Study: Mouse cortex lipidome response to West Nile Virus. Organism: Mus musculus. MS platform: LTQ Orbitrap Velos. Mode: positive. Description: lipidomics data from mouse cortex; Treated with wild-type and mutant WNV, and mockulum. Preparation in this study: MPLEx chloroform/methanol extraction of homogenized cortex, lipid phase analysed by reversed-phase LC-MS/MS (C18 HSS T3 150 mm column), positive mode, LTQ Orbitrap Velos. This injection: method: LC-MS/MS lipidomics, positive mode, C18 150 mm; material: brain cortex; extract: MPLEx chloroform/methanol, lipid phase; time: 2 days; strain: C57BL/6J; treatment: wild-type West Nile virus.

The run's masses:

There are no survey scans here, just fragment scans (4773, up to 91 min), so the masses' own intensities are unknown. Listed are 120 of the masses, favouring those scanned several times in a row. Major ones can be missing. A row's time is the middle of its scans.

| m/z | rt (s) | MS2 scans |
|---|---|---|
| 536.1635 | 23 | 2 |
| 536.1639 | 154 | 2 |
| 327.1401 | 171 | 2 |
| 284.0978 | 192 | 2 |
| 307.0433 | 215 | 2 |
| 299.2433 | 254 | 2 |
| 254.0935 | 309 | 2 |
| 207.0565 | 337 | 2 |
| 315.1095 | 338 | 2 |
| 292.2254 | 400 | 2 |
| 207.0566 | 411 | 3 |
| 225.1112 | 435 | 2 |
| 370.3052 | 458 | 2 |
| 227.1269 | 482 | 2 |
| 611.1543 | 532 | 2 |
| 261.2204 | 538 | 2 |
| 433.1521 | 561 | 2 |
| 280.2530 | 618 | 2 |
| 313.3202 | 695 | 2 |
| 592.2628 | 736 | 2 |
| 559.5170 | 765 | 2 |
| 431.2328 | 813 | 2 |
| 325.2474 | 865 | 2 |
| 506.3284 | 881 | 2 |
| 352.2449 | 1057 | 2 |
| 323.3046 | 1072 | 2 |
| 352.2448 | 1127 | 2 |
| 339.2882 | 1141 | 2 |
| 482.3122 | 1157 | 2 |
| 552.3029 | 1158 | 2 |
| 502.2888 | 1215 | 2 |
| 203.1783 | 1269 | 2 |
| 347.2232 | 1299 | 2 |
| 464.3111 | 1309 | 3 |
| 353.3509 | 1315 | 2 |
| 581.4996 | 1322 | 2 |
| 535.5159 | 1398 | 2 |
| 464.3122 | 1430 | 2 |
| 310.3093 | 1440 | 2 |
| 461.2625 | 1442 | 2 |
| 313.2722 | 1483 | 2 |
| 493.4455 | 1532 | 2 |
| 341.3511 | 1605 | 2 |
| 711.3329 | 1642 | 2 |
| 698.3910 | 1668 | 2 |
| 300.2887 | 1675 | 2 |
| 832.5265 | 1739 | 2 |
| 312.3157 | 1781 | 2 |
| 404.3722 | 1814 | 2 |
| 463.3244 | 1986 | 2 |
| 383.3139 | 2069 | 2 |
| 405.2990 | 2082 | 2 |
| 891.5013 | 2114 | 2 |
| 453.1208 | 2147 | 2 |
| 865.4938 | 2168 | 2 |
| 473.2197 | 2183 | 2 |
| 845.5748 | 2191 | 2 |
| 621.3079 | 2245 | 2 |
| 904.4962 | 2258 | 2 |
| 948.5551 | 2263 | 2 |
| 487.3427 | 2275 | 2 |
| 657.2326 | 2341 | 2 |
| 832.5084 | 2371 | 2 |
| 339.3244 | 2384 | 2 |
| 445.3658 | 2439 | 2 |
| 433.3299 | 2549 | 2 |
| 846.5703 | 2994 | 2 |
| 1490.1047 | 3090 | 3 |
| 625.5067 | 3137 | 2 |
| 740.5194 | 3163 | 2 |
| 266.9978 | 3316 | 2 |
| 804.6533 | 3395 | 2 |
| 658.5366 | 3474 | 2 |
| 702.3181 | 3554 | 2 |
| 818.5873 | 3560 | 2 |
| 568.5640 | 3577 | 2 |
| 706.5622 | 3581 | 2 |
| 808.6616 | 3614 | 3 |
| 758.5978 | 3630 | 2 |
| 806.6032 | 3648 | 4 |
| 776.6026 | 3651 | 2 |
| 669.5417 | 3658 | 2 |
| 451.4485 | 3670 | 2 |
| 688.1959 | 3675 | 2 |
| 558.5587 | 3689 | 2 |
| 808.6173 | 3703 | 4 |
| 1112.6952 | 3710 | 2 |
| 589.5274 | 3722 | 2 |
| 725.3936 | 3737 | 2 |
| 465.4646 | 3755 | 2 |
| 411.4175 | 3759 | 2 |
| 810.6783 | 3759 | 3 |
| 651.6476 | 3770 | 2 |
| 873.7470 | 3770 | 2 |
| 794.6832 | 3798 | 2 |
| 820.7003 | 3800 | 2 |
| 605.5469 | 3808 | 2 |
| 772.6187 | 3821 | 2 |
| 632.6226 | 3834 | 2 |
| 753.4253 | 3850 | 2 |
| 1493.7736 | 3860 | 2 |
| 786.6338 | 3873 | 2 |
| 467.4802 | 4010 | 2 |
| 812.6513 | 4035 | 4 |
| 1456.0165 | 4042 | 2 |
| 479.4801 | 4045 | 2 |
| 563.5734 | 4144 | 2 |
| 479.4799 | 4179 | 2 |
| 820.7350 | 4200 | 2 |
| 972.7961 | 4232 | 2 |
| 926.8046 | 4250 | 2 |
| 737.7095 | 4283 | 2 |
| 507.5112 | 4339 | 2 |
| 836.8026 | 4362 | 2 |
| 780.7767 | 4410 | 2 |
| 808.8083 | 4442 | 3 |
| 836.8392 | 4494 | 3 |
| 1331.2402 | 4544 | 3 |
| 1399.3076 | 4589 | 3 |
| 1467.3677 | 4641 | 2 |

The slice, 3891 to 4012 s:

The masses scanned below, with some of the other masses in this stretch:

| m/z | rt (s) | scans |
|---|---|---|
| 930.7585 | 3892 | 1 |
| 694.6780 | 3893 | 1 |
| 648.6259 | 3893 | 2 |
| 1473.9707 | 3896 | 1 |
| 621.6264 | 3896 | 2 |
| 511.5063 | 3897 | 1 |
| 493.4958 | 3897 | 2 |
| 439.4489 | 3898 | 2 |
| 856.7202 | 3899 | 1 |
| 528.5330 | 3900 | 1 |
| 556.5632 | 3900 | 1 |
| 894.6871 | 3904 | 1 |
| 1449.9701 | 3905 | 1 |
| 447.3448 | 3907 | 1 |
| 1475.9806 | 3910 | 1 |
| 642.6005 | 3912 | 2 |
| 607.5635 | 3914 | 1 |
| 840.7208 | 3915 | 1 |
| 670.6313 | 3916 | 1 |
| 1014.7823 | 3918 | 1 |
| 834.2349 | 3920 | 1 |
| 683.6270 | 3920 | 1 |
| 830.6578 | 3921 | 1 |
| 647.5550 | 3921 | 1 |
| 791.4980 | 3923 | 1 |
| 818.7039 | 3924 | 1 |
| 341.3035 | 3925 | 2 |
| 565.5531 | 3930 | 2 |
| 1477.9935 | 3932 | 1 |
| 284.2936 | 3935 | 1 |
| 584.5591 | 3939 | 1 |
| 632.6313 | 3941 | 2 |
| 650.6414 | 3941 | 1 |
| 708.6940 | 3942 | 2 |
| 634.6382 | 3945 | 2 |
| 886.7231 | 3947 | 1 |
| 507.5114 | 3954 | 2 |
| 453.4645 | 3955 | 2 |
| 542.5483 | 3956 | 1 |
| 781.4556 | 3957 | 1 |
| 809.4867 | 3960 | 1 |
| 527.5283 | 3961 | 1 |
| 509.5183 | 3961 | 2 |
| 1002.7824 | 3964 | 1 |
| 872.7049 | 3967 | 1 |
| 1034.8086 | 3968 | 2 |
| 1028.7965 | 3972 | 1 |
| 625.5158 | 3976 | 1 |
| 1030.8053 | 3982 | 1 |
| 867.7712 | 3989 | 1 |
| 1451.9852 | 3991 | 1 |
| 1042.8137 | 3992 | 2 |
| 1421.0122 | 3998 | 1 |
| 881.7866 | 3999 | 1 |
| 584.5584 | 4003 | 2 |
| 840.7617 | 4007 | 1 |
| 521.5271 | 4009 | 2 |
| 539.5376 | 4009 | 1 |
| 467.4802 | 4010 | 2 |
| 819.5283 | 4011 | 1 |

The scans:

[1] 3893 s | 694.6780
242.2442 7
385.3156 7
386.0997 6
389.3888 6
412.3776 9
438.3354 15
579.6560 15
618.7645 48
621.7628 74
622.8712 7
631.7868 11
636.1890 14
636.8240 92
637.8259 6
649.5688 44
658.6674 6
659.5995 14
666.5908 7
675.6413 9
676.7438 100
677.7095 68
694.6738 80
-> Reads as inorganic or metal-containing ion.

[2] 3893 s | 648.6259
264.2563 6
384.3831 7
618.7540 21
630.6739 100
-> The ion is C42H82NO3+. This scan alone may not settle the call. Much of the strong signal is not assigned to this ion.

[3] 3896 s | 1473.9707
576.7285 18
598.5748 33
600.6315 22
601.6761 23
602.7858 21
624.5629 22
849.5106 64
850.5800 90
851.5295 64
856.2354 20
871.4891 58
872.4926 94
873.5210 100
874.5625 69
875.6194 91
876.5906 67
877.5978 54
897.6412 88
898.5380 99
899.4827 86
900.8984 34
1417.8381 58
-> Ion formula probably C81H144NaO17P2+. This scan alone may not settle the call. Much of the strong signal is not assigned to this ion.

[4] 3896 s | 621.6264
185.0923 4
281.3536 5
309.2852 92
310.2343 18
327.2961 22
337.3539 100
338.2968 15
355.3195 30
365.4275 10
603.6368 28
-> The ion is C40H81N2O2+. This scan alone may not settle the call. Much of the strong signal is not assigned to this ion.

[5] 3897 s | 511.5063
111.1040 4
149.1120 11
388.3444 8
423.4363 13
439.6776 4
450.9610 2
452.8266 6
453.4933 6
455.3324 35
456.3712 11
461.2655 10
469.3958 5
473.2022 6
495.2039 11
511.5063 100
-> Ion formula probably C33H67O3+. This scan alone may not settle the call.

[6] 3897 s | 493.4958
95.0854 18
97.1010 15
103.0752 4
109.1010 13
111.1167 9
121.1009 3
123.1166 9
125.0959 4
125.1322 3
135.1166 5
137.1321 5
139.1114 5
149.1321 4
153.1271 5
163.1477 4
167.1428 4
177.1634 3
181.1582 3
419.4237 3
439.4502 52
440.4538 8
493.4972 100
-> Ion formula probably C33H65O2+. Another ion of the same compound would help confirm this.
Assigned peaks: 95.0854 C7H11+; 97.1010 C7H13+; 103.0752 C5H11O2+; 109.1010 C8H13+; 111.1167 C8H15+; 121.1009 C9H13+; 123.1166 C9H15+; 125.0959 C8H13O+; 125.1322 C9H17+; 135.1166 C10H15+; 137.1321 C10H17+; 139.1114 C9H15O+; 149.1321 C11H17+; 153.1271 C10H17O+; 163.1477 C12H19+; 167.1428 C11H19O+; 177.1634 C13H21+; 181.1582 C12H21O+; 419.4237 C29H55O+ (C4H10O lost); 439.4502 C29H59O2+ (C4H6 lost); 493.4972 precursor

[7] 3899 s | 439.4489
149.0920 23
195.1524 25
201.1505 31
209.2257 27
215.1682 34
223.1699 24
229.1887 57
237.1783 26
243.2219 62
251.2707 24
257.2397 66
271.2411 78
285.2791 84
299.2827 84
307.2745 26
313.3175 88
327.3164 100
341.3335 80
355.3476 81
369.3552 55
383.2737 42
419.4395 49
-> The ion is C29H59O2+. This scan alone may not settle the call. Much of the strong signal is not assigned to this ion.

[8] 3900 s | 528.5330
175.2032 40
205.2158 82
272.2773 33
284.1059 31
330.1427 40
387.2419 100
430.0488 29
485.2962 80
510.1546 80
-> Ion formula probably C33H70NO3+. This scan alone may not settle the call.

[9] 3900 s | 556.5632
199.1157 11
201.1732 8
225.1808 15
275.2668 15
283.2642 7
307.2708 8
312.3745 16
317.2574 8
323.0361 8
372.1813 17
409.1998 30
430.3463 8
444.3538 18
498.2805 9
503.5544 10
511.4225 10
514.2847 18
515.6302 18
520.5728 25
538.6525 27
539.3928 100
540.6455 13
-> Ion formula probably C35H74NO3+. This scan alone may not settle the call.

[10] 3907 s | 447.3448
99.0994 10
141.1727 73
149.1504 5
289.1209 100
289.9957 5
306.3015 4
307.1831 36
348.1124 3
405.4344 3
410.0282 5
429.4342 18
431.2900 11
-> Ion formula probably C28H47O4+. Much of the strong signal is not assigned to this ion.

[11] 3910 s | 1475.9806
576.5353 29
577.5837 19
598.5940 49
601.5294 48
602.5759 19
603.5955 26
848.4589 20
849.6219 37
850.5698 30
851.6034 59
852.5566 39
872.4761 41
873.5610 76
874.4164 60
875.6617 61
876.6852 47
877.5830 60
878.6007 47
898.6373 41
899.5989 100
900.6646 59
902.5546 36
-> Ion formula probably C81H144NaO17P2+. The selected precursor is its M+2 isotope peak.

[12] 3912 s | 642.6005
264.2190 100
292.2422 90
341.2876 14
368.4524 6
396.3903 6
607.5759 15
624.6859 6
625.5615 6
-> Ion formula probably C39H80NO5+.

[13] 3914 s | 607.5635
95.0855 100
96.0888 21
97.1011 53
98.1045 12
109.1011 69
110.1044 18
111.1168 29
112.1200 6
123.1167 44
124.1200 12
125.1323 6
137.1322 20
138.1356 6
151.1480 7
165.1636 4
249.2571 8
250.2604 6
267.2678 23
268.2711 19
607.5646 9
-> The ion is C39H75O4+.
Assigned peaks: 95.0855 C7H11+; 97.1011 C7H13+; 109.1011 C8H13+; 111.1168 C8H15+; 123.1167 C9H15+; 125.1323 C9H17+; 137.1322 C10H17+; 151.1480 C11H19+; 249.2571 C18H33+; 267.2678 C18H35O+; 607.5646 precursor

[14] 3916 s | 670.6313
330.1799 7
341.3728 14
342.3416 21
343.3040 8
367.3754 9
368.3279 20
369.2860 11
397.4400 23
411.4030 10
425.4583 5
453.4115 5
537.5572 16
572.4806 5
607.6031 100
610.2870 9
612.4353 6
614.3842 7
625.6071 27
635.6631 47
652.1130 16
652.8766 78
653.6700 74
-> Ion formula probably C41H84NO5+.

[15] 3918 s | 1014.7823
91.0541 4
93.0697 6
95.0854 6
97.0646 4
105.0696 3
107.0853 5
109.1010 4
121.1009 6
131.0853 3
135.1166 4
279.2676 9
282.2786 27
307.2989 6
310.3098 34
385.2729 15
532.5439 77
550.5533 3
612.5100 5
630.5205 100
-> Low-mass fragments fit 121.1009 C9H13+, 95.0854 C7H11+, 93.0697 C7H9+.

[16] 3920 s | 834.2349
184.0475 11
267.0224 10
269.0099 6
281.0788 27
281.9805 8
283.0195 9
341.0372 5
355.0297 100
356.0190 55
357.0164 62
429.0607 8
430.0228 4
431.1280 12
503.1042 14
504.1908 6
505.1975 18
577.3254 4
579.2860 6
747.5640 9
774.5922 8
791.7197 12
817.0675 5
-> Reads as siloxane background ion. This scan alone may not settle the call.

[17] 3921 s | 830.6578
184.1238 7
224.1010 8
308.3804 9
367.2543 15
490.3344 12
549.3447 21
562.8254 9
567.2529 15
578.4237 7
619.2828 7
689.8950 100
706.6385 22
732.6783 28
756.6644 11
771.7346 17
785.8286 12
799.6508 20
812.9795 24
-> The ion is C47H93NO8P+. This scan alone may not settle the call.

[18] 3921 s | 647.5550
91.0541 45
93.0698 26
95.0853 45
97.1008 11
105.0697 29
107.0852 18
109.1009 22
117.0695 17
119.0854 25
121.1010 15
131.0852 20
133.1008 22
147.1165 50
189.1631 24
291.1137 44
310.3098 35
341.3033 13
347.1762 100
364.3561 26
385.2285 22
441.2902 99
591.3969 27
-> Ion formula probably C39H76NaO5+. This scan alone may not settle the call.
Assigned peaks: 91.0541 C7H7+; 93.0698 C7H9+; 95.0853 C7H11+; 97.1008 C7H13+; 105.0697 C8H9+; 107.0852 C8H11+; 109.1009 C8H13+; 117.0695 C9H9+; 119.0854 C9H11+; 121.1010 C9H13+; 131.0852 C10H11+; 133.1008 C10H13+; 147.1165 C11H15+; 189.1631 C14H21+; 341.3033 C21H41O3+

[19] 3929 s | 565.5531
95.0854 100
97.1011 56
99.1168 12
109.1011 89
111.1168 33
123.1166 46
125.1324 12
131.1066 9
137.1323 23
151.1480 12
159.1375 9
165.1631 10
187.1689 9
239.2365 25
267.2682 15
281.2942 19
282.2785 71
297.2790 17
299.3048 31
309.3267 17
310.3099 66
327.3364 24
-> Low-mass fragments fit 165.1631 C12H21+, 159.1375 C9H19O2+, 151.1480 C11H19+, 137.1323 C10H17+, 131.1066 C7H15O2+, 125.1324 C9H17+, 123.1166 C9H15+, 111.1168 C8H15+, 109.1011 C8H13+, 99.1168 C7H15+, 97.1011 C7H13+, 95.0854 C7H11+.

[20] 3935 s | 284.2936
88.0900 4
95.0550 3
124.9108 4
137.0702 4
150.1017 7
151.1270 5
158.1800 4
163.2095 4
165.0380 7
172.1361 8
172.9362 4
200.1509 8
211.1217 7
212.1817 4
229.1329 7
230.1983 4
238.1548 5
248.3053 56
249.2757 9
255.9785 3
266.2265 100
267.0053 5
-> Ion formula probably C18H38NO+.

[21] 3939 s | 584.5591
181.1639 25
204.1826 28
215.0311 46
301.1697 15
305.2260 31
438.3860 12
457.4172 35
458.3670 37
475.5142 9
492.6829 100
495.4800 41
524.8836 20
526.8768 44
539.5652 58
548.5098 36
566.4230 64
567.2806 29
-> Ion formula probably C36H74NO4+.

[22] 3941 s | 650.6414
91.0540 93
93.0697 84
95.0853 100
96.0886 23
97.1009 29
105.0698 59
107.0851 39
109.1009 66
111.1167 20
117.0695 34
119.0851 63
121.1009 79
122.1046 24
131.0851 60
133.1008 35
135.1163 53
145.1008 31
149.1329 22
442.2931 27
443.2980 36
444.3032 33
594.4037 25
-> Ion formula probably C42H84NO3+. Another ion of the same compound would help confirm this.
Assigned peaks: 91.0540 C7H7+; 93.0697 C7H9+; 95.0853 C7H11+; 97.1009 C7H13+; 105.0698 C8H9+; 107.0851 C8H11+; 109.1009 C8H13+; 111.1167 C8H15+; 117.0695 C9H9+; 119.0851 C9H11+; 121.1009 C9H13+; 131.0851 C10H11+; 133.1008 C10H13+; 135.1163 C10H15+; 145.1008 C11H13+; 149.1329 C11H17+

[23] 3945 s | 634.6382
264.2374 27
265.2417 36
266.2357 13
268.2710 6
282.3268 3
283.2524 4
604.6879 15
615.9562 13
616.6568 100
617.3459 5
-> Ion formula probably C42H82NO2+. The selected precursor is its M+2 isotope peak.

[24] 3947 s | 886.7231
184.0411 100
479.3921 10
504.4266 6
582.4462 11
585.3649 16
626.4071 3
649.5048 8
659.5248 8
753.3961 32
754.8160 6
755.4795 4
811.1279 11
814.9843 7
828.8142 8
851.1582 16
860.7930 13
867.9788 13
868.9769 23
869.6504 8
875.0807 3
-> Ion formula probably C51H101NO8P+. This scan alone may not settle the call.

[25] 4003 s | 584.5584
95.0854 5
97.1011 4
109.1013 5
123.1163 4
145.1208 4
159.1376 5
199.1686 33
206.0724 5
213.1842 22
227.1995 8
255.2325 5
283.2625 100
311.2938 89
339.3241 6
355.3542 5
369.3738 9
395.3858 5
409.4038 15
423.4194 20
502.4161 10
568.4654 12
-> Likely formula C36H70O4 ([M+NH4]+, ion C36H74NO4+).
Assigned peaks: 95.0854 C7H11+; 109.1013 C8H13+; 159.1376 C9H19O2+; 199.1686 C12H23O2+; 213.1842 C13H25O2+; 227.1995 C14H27O2+; 255.2325 C16H31O2+; 283.2625 C18H35O2+; 311.2938 C20H39O2+; 339.3241 C22H43O2+; 395.3858 C26H51O2+ (C10H23NO2 lost); 409.4038 C27H53O2+ (C9H21NO2 lost); 423.4194 C28H55O2+ (C8H19NO2 lost)

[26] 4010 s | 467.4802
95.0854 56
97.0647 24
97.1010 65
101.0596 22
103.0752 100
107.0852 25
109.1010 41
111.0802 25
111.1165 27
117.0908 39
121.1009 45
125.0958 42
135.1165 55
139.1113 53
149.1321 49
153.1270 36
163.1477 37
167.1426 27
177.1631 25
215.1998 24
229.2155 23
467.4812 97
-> Ion formula probably C31H63O2+. Class: Fatty Acyls.
Assigned peaks: 95.0854 C7H11+; 97.0647 C6H9O+; 97.1010 C7H13+; 101.0596 C5H9O2+; 103.0752 C5H11O2+; 107.0852 C8H11+; 109.1010 C8H13+; 111.0802 C7H11O+; 111.1165 C8H15+; 117.0908 C6H13O2+; 121.1009 C9H13+; 125.0958 C8H13O+; 135.1165 C10H15+; 139.1113 C9H15O+; 149.1321 C11H17+; 153.1270 C10H17O+; 163.1477 C12H19+; 167.1426 C11H19O+; 177.1631 C13H21+; 215.1998 C13H27O2+; 229.2155 C14H29O2+; 467.4812 precursor

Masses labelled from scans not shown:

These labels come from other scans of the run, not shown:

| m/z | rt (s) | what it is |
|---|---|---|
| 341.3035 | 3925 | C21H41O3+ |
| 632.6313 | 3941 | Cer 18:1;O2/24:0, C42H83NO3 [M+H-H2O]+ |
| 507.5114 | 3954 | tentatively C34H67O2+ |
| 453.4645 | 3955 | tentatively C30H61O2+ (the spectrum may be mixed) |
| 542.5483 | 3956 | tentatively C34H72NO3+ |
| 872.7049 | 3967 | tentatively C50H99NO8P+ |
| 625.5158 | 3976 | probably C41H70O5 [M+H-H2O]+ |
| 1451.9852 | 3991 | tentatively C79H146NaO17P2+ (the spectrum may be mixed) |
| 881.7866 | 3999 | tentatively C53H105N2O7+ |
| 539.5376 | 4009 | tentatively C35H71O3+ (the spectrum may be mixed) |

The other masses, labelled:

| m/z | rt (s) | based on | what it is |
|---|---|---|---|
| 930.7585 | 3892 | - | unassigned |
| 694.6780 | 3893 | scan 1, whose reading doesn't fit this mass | unassigned |
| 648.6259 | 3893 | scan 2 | probably C42H82NO3+ (the spectrum may be mixed) |
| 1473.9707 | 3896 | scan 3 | tentatively C81H144NaO17P2+ (the spectrum may be mixed) |
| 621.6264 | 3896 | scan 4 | probably C40H81N2O2+ (the spectrum may be mixed) |
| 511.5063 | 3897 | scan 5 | tentatively C33H67O3+ |
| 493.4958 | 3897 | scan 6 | tentatively C33H65O2+ |
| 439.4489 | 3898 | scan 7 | probably C29H59O2+ (the spectrum may be mixed) |
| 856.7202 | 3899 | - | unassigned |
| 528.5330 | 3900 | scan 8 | tentatively C33H70NO3+ |
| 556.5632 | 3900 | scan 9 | tentatively C35H74NO3+ |
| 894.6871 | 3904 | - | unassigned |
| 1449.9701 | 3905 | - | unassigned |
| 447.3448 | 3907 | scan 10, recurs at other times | tentatively C28H47O4+ (the spectrum may be mixed) (perhaps background, or a peak's tail) |
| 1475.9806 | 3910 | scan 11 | perhaps an isotope peak of C81H144NaO17P2+ |
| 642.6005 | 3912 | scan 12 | tentatively C39H80NO5+ |
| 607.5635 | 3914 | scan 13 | C39H75O4+ |
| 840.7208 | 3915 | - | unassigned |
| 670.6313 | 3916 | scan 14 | tentatively C41H84NO5+ |
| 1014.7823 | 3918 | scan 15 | unassigned |
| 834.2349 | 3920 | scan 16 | probably a siloxane background ion |
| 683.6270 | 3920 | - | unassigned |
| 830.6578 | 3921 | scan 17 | probably C47H93NO8P+ |
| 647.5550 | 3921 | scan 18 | tentatively C39H76NaO5+ |
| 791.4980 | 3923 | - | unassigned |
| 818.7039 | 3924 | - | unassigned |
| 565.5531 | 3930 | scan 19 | unassigned |
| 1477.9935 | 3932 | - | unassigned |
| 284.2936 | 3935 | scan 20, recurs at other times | tentatively C18H38NO+ (perhaps background, or a peak's tail) |
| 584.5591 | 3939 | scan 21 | tentatively C36H74NO4+ |
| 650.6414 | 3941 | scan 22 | tentatively C42H84NO3+ |
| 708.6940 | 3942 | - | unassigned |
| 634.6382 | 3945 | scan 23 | perhaps an isotope peak of C42H82NO2+ |
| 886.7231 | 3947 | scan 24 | tentatively C51H101NO8P+ |
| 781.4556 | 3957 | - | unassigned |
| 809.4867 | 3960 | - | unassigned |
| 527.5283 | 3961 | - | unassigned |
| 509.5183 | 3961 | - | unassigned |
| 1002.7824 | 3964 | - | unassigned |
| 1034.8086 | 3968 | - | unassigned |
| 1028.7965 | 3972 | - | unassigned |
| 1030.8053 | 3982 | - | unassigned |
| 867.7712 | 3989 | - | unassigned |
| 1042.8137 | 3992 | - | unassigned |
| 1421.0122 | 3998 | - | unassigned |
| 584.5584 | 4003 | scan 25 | probably C36H70O4 [M+NH4]+ |
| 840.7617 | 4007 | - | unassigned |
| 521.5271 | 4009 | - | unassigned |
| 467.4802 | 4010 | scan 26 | tentatively C31H63O2+ |
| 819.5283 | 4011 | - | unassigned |